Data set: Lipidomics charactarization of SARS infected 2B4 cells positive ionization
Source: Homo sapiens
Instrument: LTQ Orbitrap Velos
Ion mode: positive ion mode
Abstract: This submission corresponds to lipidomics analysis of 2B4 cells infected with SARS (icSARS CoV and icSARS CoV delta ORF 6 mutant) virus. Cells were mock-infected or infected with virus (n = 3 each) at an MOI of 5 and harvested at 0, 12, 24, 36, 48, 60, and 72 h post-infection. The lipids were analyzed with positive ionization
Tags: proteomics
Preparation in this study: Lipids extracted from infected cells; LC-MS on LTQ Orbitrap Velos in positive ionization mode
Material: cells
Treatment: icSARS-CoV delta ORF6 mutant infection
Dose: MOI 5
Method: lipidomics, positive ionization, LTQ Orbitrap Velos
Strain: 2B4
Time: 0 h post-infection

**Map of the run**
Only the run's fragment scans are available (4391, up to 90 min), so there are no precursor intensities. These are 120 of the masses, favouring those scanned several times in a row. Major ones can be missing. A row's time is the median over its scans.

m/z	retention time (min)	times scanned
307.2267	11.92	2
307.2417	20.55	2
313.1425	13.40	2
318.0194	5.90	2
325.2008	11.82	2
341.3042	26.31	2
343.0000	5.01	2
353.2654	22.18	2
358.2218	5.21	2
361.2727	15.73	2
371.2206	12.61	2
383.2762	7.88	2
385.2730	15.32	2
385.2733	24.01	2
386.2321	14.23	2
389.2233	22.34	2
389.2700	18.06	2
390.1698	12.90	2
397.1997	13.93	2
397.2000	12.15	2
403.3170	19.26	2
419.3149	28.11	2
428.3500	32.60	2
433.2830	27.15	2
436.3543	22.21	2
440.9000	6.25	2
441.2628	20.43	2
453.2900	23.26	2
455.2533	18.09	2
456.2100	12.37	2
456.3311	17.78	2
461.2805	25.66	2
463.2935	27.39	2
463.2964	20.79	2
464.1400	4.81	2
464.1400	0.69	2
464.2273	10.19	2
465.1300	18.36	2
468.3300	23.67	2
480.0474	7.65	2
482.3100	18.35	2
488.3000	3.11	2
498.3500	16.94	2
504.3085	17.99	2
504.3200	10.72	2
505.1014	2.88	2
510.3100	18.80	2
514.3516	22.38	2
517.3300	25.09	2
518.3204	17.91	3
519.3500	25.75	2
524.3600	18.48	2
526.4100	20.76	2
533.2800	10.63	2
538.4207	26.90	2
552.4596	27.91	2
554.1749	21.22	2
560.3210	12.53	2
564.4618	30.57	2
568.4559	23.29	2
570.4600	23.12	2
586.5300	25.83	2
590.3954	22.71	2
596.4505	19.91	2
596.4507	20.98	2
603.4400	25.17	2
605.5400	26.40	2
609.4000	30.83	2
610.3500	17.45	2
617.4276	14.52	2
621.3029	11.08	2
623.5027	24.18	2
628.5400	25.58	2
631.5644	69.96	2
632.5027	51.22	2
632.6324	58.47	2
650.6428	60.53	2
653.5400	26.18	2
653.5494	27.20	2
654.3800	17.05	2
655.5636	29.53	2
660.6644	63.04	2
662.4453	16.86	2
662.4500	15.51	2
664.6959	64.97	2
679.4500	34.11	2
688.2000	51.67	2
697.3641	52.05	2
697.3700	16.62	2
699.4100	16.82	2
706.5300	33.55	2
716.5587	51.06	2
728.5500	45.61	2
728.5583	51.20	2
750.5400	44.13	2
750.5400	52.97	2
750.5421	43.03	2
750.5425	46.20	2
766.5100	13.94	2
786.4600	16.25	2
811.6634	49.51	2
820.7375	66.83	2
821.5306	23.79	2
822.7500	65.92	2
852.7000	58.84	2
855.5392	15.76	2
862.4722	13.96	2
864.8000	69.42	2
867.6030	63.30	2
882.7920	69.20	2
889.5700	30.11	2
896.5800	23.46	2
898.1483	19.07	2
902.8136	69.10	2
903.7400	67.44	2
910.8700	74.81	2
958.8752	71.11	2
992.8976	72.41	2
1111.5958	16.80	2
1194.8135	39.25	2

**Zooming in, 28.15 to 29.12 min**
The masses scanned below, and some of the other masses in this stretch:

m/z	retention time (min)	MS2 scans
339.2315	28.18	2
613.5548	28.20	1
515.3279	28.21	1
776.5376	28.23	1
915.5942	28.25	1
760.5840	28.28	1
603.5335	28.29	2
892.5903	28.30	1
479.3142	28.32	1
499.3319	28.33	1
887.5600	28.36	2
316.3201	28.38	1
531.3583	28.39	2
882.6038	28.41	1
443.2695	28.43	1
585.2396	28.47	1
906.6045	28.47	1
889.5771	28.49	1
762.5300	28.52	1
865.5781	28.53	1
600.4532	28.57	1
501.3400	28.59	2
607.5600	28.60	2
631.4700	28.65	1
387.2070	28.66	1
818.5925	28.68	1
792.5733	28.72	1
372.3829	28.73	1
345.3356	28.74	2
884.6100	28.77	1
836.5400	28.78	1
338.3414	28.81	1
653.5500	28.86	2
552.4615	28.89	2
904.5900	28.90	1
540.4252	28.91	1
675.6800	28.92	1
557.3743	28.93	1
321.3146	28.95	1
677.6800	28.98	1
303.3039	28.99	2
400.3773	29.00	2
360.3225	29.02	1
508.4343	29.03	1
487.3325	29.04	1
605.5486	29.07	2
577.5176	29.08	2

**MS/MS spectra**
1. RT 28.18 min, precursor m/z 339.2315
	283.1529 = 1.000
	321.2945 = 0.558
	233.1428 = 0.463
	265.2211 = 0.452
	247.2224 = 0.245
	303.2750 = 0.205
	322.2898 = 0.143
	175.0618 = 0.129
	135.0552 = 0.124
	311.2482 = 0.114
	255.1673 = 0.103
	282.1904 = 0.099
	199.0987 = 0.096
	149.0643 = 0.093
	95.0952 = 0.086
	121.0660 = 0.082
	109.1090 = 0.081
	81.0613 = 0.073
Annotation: Ion formula C23H31O2+; adduct and structure open. This scan alone may not settle the call. Much of the strong signal is not assigned to this ion.

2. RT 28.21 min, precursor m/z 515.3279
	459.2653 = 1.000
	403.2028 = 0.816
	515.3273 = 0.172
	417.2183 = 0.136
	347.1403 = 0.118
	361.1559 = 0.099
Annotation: Ion formula probably C31H48O4P+.
Peak assignments:
  m/z 347.1403 C19H24O4P+
  m/z 361.1559 C20H26O4P+
  m/z 403.2028 C23H32O4P+
  m/z 417.2183 C24H34O4P+ loss of C7H14
  m/z 459.2653 C27H40O4P+ loss of C4H8
  m/z 515.3273 C31H48O4P+ (precursor)

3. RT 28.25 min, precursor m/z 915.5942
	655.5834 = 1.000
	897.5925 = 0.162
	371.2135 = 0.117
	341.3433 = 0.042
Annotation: Tentatively the lipid PI 40:4 (C49H87O13P, [M+H]+). This scan alone may not settle the call.

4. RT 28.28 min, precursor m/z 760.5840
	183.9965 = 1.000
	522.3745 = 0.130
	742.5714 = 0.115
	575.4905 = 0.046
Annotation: Ion formula probably C42H83NO8P+. This scan alone may not settle the call.

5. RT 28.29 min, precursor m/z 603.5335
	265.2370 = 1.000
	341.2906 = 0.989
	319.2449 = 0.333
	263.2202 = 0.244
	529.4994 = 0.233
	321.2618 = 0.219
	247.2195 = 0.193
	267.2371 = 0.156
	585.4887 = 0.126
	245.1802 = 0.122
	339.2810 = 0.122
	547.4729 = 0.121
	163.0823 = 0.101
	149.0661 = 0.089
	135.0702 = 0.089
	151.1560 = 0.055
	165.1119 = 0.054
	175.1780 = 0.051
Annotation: Ion formula probably C39H71O4+. Much of the strong signal is not assigned to this ion.

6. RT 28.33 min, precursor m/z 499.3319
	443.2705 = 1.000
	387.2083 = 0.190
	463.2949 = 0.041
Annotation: Neutral losses: C4H8 to 443.2705. Candidate ion formulas, none certain: C33H43N2O2+, score 0.10. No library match.

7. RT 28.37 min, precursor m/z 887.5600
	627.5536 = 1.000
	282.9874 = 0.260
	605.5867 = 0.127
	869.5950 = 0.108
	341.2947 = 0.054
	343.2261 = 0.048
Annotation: Ion C45H85NaO13P+, likely [M+Na]+ of C45H85O13P; structure open. This scan alone may not settle the call.
Peak assignments:
  m/z 343.2261 C22H31O3+
  m/z 627.5536 C38H75O6+

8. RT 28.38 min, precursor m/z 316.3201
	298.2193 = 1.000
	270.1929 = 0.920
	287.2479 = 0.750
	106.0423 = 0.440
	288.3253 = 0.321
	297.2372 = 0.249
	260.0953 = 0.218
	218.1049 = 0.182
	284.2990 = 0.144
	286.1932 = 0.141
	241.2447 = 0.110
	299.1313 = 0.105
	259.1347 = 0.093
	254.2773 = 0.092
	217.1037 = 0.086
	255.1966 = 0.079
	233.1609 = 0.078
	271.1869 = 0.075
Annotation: Ion formula probably C19H42NO2+.

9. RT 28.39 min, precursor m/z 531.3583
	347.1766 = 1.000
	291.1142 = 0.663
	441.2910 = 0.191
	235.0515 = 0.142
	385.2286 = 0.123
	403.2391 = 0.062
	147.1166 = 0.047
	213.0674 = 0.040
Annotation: Ion C32H52O4P+, likely [M+H]+ of C32H51O4P; structure open.
Ranked candidates for C32H51O4P [M+H]+:
  CC(C)(C)c1ccc(OP(OCCCCO)Oc2ccc(C(C)(C)C)cc2C(C)(C)C)c(C(C)(C)C)c1 (in silico), p=0.15
  other, p=0.85
Peak assignments:
  m/z 147.1166 C11H15+
  m/z 213.0674 C10H14O3P+
  m/z 235.0515 C12H12O3P+
  m/z 291.1142 C16H20O3P+
  m/z 347.1766 C20H28O3P+
  m/z 403.2391 C24H36O3P+

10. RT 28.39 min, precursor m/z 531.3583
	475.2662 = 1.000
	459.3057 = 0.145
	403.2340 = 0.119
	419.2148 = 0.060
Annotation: Ion formula probably C32H52O4P+. This scan alone may not settle the call. Much of the strong signal is not assigned to this ion.

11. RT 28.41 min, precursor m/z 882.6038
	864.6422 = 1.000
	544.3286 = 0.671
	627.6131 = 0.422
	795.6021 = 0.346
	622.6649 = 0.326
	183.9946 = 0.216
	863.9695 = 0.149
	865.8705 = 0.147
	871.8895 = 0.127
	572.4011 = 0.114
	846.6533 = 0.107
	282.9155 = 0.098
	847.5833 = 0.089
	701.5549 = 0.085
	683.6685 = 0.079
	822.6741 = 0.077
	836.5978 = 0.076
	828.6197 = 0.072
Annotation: Ion formula C45H89NO13P+; adduct and structure open. This ion alone may not settle the call.

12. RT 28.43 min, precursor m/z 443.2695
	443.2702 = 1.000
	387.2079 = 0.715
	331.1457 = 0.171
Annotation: Ion formula probably C27H40O3P+.
Peak assignments:
  m/z 331.1457 C19H24O3P+
  m/z 387.2079 C23H32O3P+ loss of C4H8
  m/z 443.2702 C27H40O3P+ (precursor)

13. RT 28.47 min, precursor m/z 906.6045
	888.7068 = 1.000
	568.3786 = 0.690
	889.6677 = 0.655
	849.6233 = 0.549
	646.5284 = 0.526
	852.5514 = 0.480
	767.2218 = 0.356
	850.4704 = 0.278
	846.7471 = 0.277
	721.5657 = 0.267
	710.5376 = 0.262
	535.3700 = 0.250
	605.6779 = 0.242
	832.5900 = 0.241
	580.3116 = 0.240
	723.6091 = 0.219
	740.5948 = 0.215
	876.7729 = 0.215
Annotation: Ion formula probably C47H89NO13P+. This ion alone may not settle the call.

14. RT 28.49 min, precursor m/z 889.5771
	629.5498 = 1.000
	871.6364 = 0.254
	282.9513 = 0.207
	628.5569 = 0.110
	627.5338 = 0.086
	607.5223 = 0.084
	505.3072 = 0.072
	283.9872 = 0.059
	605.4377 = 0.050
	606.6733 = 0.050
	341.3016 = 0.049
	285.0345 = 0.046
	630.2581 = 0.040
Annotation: Ion C47H86O13P+, likely [M+H]+ of C47H85O13P; structure open. Class: Glycerophospholipids.
Peak assignments:
  m/z 605.4377 C36H61O7+
  m/z 607.5223 C38H72O3P+
  m/z 627.5338 C41H71O4+
  m/z 629.5498 C41H73O4+

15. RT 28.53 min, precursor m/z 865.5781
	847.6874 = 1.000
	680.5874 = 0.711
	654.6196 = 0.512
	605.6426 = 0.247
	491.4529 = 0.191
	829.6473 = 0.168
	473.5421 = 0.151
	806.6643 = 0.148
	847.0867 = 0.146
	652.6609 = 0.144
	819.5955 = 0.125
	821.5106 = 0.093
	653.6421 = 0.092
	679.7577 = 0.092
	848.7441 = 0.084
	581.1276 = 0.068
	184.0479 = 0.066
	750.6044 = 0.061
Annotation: Ion formula C45H86O13P+; adduct and structure open. This ion alone may not settle the call. Much of the strong signal is not assigned to this ion.

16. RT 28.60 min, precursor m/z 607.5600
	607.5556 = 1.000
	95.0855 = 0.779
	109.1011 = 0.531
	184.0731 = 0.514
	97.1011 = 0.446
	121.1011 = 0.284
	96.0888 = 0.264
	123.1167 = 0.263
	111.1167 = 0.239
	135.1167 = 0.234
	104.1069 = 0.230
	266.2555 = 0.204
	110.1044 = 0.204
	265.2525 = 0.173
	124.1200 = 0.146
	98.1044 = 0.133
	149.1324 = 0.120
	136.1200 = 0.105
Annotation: Small ions: 149.1324 C11H17+, 135.1167 C10H15+, 123.1167 C9H15+, 121.1011 C9H13+, 111.1167 C8H15+, 109.1011 C8H13+, 104.1069 C5H14NO+, 97.1011 C7H13+, 95.0855 C7H11+. Commonly read as 104.1069 (choline), though other structures fit. No confident formula. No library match.

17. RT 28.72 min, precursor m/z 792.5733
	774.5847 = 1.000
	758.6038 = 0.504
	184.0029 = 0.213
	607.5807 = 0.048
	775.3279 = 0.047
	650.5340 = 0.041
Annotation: Ion formula probably C42H83NO10P+. This scan alone may not settle the call. Much of the strong signal is not assigned to this ion.

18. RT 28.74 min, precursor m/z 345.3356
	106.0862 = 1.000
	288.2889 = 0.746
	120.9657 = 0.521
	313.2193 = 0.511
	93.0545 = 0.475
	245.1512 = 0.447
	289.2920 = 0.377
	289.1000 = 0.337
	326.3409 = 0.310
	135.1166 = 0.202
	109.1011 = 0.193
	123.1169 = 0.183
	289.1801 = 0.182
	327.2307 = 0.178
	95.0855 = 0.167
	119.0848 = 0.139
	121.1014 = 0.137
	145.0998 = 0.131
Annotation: Ion formula probably C21H45O3+.

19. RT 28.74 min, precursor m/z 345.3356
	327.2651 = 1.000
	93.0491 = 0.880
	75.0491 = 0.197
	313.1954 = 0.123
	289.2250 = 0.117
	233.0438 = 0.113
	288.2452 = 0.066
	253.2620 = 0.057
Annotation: Ion formula probably C21H45O3+. This scan alone may not settle the call. Much of the strong signal is not assigned to this ion.

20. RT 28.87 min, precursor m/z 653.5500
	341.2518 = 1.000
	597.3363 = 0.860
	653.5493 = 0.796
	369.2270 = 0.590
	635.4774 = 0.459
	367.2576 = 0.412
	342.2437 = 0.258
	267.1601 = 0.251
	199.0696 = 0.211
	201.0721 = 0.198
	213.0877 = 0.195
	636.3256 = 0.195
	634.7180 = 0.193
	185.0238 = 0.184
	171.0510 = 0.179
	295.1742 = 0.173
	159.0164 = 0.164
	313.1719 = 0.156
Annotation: Ion formula C43H73O4+; adduct and structure open. This scan alone may not settle the call. Much of the strong signal is not assigned to this ion.

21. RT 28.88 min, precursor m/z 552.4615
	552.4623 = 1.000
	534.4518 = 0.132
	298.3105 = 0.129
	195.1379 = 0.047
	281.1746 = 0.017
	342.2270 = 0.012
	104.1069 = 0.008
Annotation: Ion formula probably C33H62NO5+. This scan alone may not settle the call.
Peak assignments:
  m/z 104.1069 C5H14NO+
  m/z 195.1379 C12H19O2+
  m/z 281.1746 C16H25O4+
  m/z 298.3105 C19H40NO+
  m/z 342.2270 C18H32NO5+
  m/z 534.4518 C33H60NO4+ loss of H2O
  m/z 552.4623 C33H62NO5+ (precursor)

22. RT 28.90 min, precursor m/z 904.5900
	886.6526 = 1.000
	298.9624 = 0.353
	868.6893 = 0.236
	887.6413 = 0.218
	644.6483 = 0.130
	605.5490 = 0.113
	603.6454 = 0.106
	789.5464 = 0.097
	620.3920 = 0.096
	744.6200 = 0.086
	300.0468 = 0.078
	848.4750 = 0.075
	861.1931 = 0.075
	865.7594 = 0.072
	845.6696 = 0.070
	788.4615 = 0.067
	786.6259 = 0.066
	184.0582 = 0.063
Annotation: Ion formula probably C47H87NO13P+. Much of the strong signal is not assigned to this ion.

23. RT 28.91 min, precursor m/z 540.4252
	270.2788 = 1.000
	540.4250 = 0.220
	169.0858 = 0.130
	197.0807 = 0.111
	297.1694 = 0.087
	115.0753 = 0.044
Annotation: Ion formula probably C31H58NO6+. This scan alone may not settle the call.
Peak assignments:
  m/z 115.0753 C6H11O2+
  m/z 169.0858 C9H13O3+
  m/z 197.0807 C10H13O4+
  m/z 270.2788 C17H36NO+
  m/z 297.1694 C16H25O5+
  m/z 540.4250 C31H58NO6+ (precursor)

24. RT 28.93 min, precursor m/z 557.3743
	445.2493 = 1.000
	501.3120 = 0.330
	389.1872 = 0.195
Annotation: Neutral losses: C4H8 to 501.3120. Candidate ion formulas, none certain: C34H54O4P+, score 0.41. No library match.

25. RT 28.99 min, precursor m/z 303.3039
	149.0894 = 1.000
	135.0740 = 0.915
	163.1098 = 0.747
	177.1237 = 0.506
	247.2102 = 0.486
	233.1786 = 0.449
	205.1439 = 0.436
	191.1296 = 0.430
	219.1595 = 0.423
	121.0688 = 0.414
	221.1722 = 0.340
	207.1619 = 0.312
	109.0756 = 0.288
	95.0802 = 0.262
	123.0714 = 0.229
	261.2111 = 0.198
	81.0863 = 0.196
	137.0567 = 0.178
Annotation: Ion formula C22H39+; adduct and structure open. This scan alone may not settle the call. Much of the strong signal is not assigned to this ion.

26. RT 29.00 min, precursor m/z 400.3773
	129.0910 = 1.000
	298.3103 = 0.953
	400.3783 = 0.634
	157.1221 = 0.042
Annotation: Ion formula probably C24H50NO3+.
Peak assignments:
  m/z 129.0910 C7H13O2+
  m/z 157.1221 C9H17O2+
  m/z 298.3103 C19H40NO+
  m/z 400.3783 C24H50NO3+ (precursor)

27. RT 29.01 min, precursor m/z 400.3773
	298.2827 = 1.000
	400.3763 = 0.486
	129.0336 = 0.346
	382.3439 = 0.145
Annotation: Ion formula probably C24H50NO3+. This scan alone may not settle the call. Much of the strong signal is not assigned to this ion.

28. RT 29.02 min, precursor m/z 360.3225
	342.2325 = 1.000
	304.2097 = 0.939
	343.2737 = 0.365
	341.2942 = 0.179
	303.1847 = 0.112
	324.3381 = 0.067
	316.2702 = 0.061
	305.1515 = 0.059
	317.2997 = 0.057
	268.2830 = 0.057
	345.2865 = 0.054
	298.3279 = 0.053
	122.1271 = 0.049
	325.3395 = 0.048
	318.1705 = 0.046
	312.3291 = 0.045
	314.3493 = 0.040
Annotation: Ion formula probably C22H43NNaO+. This ion alone may not settle the call.

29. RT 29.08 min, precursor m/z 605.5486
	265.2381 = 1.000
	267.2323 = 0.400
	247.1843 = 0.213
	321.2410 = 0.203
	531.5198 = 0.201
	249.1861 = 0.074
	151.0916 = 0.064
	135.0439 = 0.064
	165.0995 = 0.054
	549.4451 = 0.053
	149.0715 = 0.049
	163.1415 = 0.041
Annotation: Ion formula C39H73O4+; adduct and structure open. This scan alone may not settle the call.

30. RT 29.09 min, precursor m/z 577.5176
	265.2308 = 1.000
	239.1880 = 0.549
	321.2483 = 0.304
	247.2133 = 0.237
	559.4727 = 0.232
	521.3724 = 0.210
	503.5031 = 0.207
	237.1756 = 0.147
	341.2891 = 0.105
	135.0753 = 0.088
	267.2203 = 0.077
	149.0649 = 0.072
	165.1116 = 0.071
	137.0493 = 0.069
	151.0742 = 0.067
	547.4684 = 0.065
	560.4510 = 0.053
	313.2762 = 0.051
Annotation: Ion formula C37H69O4+; adduct and structure open. This scan alone may not settle the call. Much of the strong signal is not assigned to this ion.

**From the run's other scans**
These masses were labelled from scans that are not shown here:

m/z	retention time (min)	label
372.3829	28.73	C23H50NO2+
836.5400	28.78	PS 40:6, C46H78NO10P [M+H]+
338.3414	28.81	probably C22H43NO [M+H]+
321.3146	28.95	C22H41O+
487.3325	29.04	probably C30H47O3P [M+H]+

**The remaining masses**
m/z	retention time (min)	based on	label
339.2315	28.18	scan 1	probably C23H31O2+ (the spectrum may be mixed)
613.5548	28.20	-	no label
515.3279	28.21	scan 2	tentatively C31H48O4P+
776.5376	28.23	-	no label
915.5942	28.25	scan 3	tentatively PI 40:4, C49H87O13P [M+H]+
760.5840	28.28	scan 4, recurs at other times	tentatively C42H83NO8P+ (perhaps background, or a peak's tail)
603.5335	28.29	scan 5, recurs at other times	tentatively C39H71O4+ (the spectrum may be mixed) (perhaps background, or a peak's tail)
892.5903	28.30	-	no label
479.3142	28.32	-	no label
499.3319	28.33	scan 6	no label
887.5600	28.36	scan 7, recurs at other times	probably C45H85O13P [M+Na]+ (perhaps background, or a peak's tail)
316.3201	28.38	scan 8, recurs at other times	tentatively C19H42NO2+ (perhaps background, or a peak's tail)
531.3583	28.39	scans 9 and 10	probably C32H51O4P [M+H]+
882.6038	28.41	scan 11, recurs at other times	probably C45H89NO13P+ (perhaps background, or a peak's tail)
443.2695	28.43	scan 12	tentatively C27H40O3P+
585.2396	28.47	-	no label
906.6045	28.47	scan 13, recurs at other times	tentatively C47H89NO13P+ (perhaps background, or a peak's tail)
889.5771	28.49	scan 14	probably C47H85O13P [M+H]+
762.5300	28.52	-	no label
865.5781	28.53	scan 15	probably C45H86O13P+ (the spectrum may be mixed)
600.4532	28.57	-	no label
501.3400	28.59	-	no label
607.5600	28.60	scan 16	no label
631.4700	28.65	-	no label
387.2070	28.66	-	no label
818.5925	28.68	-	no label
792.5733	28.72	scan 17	tentatively C42H83NO10P+ (the spectrum may be mixed)
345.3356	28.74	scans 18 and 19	tentatively C21H45O3+
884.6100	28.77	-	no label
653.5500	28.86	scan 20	probably C43H73O4+ (the spectrum may be mixed)
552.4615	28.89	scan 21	tentatively C33H62NO5+
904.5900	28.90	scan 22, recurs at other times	tentatively C47H87NO13P+ (the spectrum may be mixed) (perhaps background, or a peak's tail)
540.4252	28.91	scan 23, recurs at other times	tentatively C31H58NO6+ (perhaps background, or a peak's tail)
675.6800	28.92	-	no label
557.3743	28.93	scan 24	no label
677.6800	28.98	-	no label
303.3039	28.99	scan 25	probably C22H39+ (the spectrum may be mixed)
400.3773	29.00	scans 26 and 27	tentatively C24H50NO3+
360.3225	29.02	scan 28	tentatively C22H43NNaO+
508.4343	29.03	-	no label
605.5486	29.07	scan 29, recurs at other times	probably C39H73O4+ (perhaps background, or a peak's tail)
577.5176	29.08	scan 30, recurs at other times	probably C37H69O4+ (the spectrum may be mixed) (perhaps background, or a peak's tail)